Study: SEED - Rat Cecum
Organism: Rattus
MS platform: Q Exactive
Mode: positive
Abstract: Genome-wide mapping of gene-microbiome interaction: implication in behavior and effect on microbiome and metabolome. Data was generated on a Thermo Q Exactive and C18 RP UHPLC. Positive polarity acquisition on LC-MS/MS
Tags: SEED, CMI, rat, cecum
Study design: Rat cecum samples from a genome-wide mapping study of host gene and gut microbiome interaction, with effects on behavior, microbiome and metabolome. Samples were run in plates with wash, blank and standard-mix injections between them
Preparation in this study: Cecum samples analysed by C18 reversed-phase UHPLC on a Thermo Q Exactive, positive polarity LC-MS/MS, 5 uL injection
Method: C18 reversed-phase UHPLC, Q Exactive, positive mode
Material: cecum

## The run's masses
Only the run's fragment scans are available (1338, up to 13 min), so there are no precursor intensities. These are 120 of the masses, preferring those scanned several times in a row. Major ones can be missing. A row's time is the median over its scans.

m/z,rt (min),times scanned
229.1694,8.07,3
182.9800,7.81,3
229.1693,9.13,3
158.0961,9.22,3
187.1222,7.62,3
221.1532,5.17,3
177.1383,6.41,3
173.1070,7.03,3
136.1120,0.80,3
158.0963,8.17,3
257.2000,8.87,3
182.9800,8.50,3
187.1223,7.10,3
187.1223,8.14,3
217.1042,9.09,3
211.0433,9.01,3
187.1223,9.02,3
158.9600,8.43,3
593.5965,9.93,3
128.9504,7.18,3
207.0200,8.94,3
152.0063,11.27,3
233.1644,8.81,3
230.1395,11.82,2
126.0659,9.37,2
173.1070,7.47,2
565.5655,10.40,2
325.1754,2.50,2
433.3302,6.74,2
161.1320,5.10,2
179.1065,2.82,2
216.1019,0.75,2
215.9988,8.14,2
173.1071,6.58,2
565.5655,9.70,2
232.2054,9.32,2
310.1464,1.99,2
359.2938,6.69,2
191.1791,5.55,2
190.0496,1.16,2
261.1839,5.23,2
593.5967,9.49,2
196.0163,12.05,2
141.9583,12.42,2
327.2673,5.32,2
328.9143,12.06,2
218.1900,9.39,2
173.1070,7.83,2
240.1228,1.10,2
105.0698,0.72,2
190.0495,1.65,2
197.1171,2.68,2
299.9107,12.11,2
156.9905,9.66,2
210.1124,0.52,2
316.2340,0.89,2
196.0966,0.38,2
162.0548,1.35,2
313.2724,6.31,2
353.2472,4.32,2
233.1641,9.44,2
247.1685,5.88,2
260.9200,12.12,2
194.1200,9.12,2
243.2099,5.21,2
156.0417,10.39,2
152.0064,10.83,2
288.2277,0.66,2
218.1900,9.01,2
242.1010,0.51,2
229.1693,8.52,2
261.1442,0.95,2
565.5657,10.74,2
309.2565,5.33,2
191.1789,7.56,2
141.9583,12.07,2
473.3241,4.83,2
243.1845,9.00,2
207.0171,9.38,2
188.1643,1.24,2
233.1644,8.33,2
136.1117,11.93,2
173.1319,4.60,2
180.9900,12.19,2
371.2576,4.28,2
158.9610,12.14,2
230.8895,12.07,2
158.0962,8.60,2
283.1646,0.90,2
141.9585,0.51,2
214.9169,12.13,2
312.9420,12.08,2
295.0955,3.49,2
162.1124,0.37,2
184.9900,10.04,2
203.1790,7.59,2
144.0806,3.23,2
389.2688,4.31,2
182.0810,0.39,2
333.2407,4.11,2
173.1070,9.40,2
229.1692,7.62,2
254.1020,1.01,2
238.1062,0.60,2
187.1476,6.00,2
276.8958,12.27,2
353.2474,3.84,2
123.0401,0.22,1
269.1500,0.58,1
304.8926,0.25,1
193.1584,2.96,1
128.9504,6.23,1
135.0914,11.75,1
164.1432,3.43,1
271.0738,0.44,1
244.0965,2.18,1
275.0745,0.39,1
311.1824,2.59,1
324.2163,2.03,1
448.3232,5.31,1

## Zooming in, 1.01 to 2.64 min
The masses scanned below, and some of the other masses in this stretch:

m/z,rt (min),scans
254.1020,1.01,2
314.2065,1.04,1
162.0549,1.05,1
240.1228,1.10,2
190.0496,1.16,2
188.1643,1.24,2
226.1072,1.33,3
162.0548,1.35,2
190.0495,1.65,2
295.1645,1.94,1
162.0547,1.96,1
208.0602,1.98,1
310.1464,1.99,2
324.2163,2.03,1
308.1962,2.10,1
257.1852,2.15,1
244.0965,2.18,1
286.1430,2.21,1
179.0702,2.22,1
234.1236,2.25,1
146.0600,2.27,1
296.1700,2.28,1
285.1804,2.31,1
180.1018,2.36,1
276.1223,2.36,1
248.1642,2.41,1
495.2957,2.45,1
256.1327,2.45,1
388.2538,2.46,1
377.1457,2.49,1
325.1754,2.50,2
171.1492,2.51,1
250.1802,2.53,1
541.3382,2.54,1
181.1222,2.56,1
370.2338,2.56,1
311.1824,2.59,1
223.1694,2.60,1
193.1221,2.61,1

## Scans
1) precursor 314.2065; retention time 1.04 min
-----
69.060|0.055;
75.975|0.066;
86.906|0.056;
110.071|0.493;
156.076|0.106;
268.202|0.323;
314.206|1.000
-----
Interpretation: Assigned product ions: 268.202 C14H26N3O2+, 156.076 C6H10N3O2+, 110.071 C5H8N3+. The ion is C15H28N3O4+. (p = 0.99)

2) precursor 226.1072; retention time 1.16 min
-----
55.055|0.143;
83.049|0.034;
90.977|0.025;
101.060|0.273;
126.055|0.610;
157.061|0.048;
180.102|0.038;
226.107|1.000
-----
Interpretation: Assigned ions: 180.102 C10H14NO2+, 126.055 C6H8NO2+, 101.060 C5H9O2+, 55.055 C4H7+. Ion formula probably C11H16NO4+. (p = 0.63).
Structure candidates for C11H15NO4 [M+H]+, most likely first: 5-(3-hydroxy-2-methyl-4-oxo-1-pyridinyl)pentanoic acid, Cc1c(O)c(=O)ccn1CCCCC(=O)O: 0.35 | something else: 0.65

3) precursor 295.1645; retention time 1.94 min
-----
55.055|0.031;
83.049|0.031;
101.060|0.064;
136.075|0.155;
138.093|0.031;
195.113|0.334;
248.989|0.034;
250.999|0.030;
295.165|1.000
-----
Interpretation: Assigned ions: 195.113 C10H15N2O2+, 136.075 C8H10NO+. The ion is C15H23N2O4+. (p = 1.00)

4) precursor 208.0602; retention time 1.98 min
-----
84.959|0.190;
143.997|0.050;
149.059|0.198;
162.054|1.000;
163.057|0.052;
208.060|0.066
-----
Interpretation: Assigned product ions: 162.054 C9H8NO2+, 149.059 C9H9O2+. Ion C10H10NO4+, likely [M+H]+ of C10H9NO4; structure open. (p = 0.91)

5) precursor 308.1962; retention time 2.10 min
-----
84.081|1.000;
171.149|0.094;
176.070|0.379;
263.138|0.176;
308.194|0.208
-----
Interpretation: Fragment formulas: 263.138 C14H19N2O3+, 176.070 C10H10NO2+, 84.081 C5H10N+. The ion is C16H26N3O3+. (p = 0.98)

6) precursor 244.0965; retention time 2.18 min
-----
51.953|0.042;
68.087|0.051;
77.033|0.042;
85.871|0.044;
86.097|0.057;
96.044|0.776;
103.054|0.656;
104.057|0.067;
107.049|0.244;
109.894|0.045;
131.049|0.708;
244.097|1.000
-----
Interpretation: Fragment formulas: 131.049 C9H7O+, 103.054 C8H7+, 96.044 C5H6NO+. The ion is C14H14NO3+. (p = 0.94) Class: Phenylpropanoic acids.

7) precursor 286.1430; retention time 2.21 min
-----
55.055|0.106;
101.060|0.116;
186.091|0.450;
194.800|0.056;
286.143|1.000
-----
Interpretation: Fragments: 186.091 C12H12NO+, 101.060 C5H9O2+, 55.055 C4H7+. The ion is C17H20NO3+. (p = 1.00)

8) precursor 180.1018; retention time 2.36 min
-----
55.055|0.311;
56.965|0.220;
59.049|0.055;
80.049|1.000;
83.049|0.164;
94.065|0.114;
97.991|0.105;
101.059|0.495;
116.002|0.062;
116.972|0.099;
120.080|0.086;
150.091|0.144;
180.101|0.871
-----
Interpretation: Assigned product ions: 150.091 C9H12NO+, 101.059 C5H9O2+, 94.065 C6H8N+, 83.049 C5H7O+, 80.049 C5H6N+, 55.055 C4H7+. The ion is C10H14NO2+. (p = 1.00).
Structure candidates for C10H14NO2 [M]+, most likely first: carboxybutylpyridinium, O=C(O)CCCC[n+]1ccccc1: 0.29 | something else: 0.71

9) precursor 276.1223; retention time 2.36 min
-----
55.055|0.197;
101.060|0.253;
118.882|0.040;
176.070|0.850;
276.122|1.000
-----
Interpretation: Assigned ions: 176.070 C10H10NO2+, 101.060 C5H9O2+, 55.055 C4H7+. The ion is C15H18NO4+. (p = 0.99)

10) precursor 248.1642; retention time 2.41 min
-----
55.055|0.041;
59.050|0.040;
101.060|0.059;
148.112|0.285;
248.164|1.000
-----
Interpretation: Peaks explained: 148.112 C10H14N+, 101.060 C5H9O2+, 55.055 C4H7+. The ion is C15H22NO2+. (p = 1.00)

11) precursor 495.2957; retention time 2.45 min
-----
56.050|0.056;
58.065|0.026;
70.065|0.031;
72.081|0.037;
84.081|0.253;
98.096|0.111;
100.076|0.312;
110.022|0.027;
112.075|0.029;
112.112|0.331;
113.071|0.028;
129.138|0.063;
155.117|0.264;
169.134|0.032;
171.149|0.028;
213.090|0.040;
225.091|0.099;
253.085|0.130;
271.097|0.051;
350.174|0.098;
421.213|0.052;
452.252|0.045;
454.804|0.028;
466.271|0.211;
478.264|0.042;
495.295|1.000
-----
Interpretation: Assigned product ions: 112.112 C7H14N+, 100.076 C5H10NO+. Ion C28H39N4O4+, likely [M+H]+ of C28H38N4O4; structure open. (p = 0.93). Class: Macrolactams.
Structure candidates for C28H38N4O4 [M+H]+, most likely first: O=C1CC2NCCCNCCCCN(CCCN1)C(=O)CCc1ccc(O)c(c1)Oc1ccc2cc1 (in silico): 0.13 | O=C1CC(c2ccc(O)cc2)NCCCNCCCCN(C(=O)C=Cc2ccc(O)cc2)CCCN1: 0.03 | something else: 0.84

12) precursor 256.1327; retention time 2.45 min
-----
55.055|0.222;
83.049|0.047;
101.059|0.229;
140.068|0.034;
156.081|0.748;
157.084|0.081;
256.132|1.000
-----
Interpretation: Ion C16H18NO2+, likely [M]+ of C16H18NO2; structure open. (p = 0.95). Class: Pyridines and derivatives.
Structure candidates for C16H18NO2 [M]+, most likely first: O=C(O)CCCC[n+]1ccc(-c2ccccc2)cc1 (in silico): 0.18 | O=C(O)CCCC[n+]1cccc(-c2ccccc2)c1 (in silico): 0.03 | something else: 0.79

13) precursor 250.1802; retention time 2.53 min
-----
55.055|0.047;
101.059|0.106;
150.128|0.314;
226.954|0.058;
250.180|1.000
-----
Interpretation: Fragments: 150.128 C10H16N+, 101.059 C5H9O2+. The ion is C15H24NO2+. (p = 0.99)

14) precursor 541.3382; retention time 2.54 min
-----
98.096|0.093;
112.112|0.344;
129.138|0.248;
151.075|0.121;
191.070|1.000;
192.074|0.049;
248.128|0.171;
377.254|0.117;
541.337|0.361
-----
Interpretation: Peaks explained: 191.070 C11H11O3+, 112.112 C7H14N+. Ion C30H45N4O5+, likely [M+H]+ of C30H44N4O5; structure open. (p = 0.90)

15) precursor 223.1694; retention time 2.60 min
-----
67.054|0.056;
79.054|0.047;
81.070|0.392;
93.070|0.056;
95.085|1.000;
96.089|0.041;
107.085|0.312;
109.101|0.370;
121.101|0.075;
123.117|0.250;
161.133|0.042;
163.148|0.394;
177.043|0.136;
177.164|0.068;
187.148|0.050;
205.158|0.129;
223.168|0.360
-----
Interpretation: Fragment formulas: 163.148 C12H19+, 95.085 C7H11+. The ion is C14H23O2+. (p = 1.00)

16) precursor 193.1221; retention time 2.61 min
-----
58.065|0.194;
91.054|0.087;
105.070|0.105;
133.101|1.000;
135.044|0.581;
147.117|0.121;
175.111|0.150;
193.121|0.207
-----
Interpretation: Assigned ions: 175.111 C12H15O+, 135.044 C8H7O2+, 133.101 C10H13+. The ion is C12H17O2+. (p = 1.00)

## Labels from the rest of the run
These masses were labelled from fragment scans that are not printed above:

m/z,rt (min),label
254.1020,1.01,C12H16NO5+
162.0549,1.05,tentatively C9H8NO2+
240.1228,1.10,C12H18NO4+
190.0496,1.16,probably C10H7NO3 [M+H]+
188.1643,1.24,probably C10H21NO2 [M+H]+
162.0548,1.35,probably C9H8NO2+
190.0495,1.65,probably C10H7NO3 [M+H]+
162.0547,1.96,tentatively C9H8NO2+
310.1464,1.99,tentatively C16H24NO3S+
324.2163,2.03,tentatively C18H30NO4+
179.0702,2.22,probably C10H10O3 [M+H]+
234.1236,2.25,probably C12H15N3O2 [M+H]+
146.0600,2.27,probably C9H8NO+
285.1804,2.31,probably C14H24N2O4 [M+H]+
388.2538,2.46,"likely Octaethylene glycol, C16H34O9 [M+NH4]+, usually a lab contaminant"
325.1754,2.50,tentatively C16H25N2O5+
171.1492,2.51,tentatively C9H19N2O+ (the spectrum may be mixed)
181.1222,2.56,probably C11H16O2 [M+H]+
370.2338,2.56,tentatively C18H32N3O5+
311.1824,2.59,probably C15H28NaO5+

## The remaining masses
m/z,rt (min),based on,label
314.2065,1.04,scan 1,C15H28N3O4+
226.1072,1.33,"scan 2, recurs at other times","tentatively C11H16NO4+ (perhaps background, or a peak's tail)"
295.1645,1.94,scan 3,C15H23N2O4+
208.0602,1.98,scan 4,probably C10H9NO4 [M+H]+
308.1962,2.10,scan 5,C16H26N3O3+
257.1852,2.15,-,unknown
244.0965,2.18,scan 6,C14H14NO3+
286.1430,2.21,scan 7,C17H20NO3+
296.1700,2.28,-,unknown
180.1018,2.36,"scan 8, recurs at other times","C10H14NO2+ (perhaps background, or a peak's tail)"
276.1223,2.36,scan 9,C15H18NO4+
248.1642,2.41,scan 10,C15H22NO2+
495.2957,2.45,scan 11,probably C28H38N4O4 [M+H]+
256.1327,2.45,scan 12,probably C16H18NO2 [M]+
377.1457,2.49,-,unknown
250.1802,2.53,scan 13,C15H24NO2+
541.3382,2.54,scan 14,probably C30H44N4O5 [M+H]+
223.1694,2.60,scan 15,C14H23O2+
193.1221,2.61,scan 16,C12H17O2+